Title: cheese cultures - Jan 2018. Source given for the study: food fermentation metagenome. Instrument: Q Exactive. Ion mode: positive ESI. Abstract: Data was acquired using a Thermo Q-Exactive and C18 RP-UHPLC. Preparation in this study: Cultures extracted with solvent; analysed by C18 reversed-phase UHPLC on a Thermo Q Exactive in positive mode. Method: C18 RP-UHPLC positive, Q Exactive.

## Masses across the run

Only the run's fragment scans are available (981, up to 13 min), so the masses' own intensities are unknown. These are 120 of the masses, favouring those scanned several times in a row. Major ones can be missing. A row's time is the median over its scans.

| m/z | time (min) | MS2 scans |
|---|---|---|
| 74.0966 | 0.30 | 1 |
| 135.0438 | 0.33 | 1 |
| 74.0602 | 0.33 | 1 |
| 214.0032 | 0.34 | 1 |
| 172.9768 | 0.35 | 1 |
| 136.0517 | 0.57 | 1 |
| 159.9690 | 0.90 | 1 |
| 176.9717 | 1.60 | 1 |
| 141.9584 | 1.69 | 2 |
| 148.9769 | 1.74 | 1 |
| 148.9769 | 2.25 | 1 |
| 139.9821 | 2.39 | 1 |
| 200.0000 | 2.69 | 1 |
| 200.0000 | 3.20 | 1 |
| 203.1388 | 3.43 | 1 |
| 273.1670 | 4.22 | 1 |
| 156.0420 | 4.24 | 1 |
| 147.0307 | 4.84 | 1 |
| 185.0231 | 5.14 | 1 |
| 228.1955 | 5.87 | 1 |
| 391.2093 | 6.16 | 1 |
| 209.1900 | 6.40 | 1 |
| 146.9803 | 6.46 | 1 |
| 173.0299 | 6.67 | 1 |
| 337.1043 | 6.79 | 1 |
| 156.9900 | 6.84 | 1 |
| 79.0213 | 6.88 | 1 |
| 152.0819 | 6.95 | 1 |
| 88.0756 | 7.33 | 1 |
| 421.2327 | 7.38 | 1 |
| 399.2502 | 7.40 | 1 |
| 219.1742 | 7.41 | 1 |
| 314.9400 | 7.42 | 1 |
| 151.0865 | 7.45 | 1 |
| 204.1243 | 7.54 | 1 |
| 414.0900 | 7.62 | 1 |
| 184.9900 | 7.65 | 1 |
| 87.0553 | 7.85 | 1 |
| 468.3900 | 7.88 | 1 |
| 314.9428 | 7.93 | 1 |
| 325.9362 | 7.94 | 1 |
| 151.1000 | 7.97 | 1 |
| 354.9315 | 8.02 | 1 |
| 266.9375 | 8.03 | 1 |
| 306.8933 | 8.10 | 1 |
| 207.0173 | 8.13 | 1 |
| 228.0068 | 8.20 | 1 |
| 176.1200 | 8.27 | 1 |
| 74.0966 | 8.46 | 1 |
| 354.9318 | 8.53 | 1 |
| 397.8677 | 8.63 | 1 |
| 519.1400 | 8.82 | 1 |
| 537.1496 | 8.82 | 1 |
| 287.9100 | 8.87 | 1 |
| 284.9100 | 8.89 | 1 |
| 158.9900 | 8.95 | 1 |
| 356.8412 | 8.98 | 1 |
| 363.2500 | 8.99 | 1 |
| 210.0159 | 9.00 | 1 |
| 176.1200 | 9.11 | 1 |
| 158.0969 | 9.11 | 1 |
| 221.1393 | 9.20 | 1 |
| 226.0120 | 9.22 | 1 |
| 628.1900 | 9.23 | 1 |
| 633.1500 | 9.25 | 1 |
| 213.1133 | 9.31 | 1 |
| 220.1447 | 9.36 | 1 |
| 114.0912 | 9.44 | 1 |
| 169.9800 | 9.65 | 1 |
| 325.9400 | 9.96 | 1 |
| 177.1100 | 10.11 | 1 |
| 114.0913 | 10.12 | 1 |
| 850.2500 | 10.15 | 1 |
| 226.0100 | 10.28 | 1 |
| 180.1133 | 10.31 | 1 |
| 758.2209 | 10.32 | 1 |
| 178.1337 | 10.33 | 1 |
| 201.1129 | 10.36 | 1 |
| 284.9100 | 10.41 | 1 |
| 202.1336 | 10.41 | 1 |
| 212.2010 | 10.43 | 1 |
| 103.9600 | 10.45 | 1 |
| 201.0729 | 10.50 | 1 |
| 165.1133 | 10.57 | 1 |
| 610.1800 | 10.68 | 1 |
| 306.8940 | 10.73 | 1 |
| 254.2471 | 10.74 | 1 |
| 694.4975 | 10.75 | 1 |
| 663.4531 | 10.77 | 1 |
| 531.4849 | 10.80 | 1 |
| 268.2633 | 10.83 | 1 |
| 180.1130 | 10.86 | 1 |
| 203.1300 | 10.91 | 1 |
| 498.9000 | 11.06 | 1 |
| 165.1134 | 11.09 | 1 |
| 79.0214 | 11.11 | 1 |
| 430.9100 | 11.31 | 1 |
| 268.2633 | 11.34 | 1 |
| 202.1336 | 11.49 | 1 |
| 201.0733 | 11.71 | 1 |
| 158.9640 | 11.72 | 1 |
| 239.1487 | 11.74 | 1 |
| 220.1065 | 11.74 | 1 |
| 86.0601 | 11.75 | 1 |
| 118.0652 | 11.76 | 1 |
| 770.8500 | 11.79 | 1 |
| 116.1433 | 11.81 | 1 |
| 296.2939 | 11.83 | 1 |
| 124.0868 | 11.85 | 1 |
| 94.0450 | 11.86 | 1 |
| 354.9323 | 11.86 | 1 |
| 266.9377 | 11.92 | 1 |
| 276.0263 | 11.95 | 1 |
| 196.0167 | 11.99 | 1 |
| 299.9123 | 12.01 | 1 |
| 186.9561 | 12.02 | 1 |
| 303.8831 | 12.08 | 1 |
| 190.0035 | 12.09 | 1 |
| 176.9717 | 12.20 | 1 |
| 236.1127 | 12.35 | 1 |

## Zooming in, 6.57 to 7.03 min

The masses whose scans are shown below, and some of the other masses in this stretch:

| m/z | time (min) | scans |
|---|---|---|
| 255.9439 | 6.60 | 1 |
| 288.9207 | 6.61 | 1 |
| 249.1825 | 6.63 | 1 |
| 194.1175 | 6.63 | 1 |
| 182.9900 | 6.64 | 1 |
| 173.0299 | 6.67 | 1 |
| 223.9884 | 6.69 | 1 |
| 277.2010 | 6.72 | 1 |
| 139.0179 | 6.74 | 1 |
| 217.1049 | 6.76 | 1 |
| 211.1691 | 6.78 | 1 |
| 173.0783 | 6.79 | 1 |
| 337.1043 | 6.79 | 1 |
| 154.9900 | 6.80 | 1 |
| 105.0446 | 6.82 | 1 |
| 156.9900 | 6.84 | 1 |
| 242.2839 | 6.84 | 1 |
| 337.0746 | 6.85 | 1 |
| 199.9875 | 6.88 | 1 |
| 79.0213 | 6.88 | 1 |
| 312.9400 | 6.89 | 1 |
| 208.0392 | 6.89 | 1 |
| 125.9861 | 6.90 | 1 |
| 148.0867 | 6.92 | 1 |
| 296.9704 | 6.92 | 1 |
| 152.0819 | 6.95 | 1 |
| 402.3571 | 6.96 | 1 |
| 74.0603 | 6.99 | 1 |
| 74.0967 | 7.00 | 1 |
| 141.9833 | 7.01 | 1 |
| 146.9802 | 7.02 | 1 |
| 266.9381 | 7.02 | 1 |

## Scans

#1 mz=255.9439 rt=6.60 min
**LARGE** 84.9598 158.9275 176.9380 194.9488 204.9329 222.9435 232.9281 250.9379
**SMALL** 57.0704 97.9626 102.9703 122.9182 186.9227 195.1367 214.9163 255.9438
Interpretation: Likely inorganic or metal-containing ion.

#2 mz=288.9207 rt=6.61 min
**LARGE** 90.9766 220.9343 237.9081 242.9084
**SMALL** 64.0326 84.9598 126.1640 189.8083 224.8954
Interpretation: Likely inorganic or metal-containing ion.

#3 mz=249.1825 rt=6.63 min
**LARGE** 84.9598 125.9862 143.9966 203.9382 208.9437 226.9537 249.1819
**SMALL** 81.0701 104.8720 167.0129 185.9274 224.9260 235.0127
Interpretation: Likely inorganic or metal-containing ion.

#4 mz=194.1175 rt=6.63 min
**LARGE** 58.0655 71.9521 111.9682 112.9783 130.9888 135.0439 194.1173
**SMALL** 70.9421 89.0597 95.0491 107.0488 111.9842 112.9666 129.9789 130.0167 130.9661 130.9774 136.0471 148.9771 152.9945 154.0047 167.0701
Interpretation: C11H16NO2+; most likely C11H16NO2 as [M]+. No structure assigned.

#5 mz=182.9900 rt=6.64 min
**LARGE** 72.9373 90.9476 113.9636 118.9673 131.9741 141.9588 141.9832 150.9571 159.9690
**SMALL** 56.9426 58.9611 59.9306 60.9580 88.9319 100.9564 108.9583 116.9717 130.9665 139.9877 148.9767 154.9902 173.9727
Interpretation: Likely inorganic or metal-containing ion.

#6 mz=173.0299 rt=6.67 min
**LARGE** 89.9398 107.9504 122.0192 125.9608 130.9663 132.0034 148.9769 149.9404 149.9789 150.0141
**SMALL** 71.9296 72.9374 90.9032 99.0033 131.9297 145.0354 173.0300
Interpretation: Likely inorganic or metal-containing ion.

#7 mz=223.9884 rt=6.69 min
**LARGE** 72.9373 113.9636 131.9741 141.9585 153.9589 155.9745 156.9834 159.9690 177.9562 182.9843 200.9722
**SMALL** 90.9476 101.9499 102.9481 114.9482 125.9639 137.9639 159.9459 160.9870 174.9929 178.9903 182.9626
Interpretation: Likely inorganic or metal-containing ion.

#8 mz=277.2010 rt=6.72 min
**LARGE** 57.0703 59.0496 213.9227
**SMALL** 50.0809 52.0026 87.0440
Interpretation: Best ion formula, uncertain: C14H29O5+.
Annotated peaks:
- 57.0703 C4H9+
- 59.0496 C3H7O+
- 87.0440 C4H7O2+

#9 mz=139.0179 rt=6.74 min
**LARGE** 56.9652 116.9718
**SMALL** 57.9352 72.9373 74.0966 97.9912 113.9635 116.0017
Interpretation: Likely inorganic or metal-containing ion.

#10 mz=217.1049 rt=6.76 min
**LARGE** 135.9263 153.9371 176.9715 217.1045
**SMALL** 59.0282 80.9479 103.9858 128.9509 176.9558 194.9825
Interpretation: Likely inorganic or metal-containing ion.

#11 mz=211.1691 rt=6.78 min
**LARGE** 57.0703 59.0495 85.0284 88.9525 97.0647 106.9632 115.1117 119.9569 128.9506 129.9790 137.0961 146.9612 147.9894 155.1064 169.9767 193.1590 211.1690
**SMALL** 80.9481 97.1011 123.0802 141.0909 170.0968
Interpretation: C13H23O2+; most likely C13H22O2 as [M+H]+. No structure assigned. Much of the strong signal is not assigned to this ion.

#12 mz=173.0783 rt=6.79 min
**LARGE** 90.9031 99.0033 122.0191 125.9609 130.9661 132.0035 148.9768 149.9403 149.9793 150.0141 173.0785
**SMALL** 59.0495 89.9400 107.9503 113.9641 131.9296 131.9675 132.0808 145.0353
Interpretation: Best ion formula, uncertain: C6H14NaO4+. This ion alone may not settle the call. Much of the strong signal is not assigned to this ion.

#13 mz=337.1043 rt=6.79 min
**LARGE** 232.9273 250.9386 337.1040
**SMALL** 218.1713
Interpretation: Best ion formula, uncertain: C18H18NaO5+. This scan alone may not settle the call.

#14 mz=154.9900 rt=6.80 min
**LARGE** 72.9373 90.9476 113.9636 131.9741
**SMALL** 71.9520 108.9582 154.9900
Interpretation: Likely inorganic or metal-containing ion.

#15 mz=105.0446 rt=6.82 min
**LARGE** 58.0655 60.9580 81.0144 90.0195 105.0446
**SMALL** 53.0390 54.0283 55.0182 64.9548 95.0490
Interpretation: Unassigned.

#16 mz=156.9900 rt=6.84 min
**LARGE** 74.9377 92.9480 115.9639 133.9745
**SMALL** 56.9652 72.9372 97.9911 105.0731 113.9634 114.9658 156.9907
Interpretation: Likely inorganic or metal-containing ion.

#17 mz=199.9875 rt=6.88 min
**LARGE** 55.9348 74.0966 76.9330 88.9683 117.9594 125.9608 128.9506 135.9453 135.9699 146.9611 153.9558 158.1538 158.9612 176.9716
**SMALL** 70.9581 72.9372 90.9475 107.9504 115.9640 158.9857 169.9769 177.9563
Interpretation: Likely inorganic or metal-containing ion.

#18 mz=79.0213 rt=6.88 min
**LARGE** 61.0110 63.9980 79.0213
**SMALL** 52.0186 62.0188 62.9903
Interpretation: Best ion formula, uncertain: C2H7OS+.
Annotated peaks:
- 61.0110 C2H5S+ (H2O lost)
- 79.0213 C2H7OS+ (precursor)
Chance of each structure for C2H6OS [M+H]+:
- Dimethyl sulfoxide, C[S+](C)[O-] (41%)
- 2-Mercaptoethanol, OCCS (4%)
- something else (55%)

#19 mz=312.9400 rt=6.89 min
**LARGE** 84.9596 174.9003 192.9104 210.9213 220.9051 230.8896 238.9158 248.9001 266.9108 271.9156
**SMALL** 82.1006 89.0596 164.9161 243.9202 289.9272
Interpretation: Likely inorganic or metal-containing ion.

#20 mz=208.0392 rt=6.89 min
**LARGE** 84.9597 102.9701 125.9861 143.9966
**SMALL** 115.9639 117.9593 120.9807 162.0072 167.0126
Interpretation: Likely calcium adduct ion: CaC7H10N3O2+.

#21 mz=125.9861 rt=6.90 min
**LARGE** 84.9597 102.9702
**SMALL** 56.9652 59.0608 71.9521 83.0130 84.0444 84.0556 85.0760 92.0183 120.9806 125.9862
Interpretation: Likely calcium adduct ion: CaC3H4NO2+.

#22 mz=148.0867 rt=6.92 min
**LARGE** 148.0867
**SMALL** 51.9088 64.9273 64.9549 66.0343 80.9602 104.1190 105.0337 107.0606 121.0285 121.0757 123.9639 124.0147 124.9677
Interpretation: Best ion formula, uncertain: C8H10N3+.

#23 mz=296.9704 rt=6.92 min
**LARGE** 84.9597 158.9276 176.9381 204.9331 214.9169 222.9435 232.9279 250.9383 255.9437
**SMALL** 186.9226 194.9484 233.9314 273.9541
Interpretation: Likely inorganic or metal-containing ion.

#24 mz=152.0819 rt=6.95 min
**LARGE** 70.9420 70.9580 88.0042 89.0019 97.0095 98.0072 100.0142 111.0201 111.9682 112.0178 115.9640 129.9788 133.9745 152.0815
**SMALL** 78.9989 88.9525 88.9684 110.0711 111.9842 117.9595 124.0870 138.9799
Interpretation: Best ion formula, uncertain: C7H10N3O+. This scan alone may not settle the call. Much of the strong signal is not assigned to this ion.

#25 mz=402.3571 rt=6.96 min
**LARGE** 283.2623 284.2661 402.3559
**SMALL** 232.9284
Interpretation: [M]+ of C23H48NO4; a weak lead is 2-hexadecanoyloxyethyl-bis(2-hydroxyethyl)-methylazanium, CCCCCCCCCCCCCCCC(=O)OCC[N+](C)(CCO)CCO or something close to it.
Annotated peaks:
- 283.2623 C18H35O2+
- 402.3559 C23H48NO4+ (precursor)

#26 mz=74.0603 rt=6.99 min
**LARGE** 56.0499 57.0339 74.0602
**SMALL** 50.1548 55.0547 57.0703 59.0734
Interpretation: Best ion formula, uncertain: C3H8NO+.
Annotated peaks:
- 56.0499 C3H6N+ (H2O lost)
- 57.0339 C3H5O+ (NH3 lost)
- 74.0602 C3H8NO+ (precursor)
Chance of each structure for C3H7NO [M+H]+:
- 2-aminoprop-2-en-1-ol, C=C(N)CO (15%)
- N-Methylacetamide, CNC(C)=O (11%)
- Propanamide, CCC(N)=O (9%)
- 3-aminoprop-2-en-1-ol, NC=CCO (8%)
- Aminoacetone, CC(=O)CN (7%)
- something else (50%)

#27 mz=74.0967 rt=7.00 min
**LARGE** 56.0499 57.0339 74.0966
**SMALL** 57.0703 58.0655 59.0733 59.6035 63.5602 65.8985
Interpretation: Best ion formula, uncertain: C4H12N+.

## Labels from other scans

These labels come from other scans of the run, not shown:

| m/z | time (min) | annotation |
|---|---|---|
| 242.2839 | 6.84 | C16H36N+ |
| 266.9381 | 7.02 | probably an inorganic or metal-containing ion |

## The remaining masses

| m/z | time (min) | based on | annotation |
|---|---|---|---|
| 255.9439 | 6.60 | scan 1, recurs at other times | probably an inorganic or metal-containing ion (perhaps background, or a peak's tail) |
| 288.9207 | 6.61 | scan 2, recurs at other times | probably an inorganic or metal-containing ion (perhaps background, or a peak's tail) |
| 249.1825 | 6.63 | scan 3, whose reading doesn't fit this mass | unknown |
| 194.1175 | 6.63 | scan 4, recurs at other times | probably C11H16NO2 [M]+ (perhaps background, or a peak's tail) |
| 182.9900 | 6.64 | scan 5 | probably an inorganic or metal-containing ion |
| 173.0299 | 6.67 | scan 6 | probably an inorganic or metal-containing ion |
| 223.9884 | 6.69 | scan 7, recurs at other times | probably an inorganic or metal-containing ion (perhaps background, or a peak's tail) |
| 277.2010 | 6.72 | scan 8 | tentatively C14H29O5+ |
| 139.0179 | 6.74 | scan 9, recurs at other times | probably an inorganic or metal-containing ion (perhaps background, or a peak's tail) |
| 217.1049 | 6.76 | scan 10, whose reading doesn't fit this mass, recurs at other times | unknown (perhaps background, or a peak's tail) |
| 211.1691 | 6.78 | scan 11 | probably C13H22O2 [M+H]+ (the spectrum may be mixed) |
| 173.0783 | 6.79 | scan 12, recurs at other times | tentatively C6H14NaO4+ (the spectrum may be mixed) (perhaps background, or a peak's tail) |
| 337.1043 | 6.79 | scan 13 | tentatively C18H18NaO5+ |
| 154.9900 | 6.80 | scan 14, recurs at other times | probably an inorganic or metal-containing ion (perhaps background, or a peak's tail) |
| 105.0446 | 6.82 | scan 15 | unknown |
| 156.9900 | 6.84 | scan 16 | probably an inorganic or metal-containing ion |
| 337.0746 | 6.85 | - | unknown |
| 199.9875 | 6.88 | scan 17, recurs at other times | probably an inorganic or metal-containing ion (perhaps background, or a peak's tail) |
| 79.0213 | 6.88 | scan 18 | tentatively C2H7OS+ |
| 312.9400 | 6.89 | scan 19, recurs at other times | probably an inorganic or metal-containing ion (perhaps background, or a peak's tail) |
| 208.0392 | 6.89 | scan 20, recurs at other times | probably a calcium adduct ion (perhaps background, or a peak's tail) |
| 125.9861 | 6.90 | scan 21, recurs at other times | probably a calcium adduct ion (perhaps background, or a peak's tail) |
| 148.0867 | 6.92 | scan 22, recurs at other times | tentatively C8H10N3+ (perhaps background, or a peak's tail) |
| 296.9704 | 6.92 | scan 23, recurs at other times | probably an inorganic or metal-containing ion (perhaps background, or a peak's tail) |
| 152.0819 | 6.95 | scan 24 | tentatively C7H10N3O+ (the spectrum may be mixed) |
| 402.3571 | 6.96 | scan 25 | tentatively 2-hexadecanoyloxyethyl-bis(2-hydroxyethyl)-methylazanium or an isomer, C23H48NO4 [M]+, usually a lab contaminant |
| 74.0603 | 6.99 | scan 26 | tentatively C3H8NO+ |
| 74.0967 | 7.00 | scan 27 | tentatively C4H12N+ |
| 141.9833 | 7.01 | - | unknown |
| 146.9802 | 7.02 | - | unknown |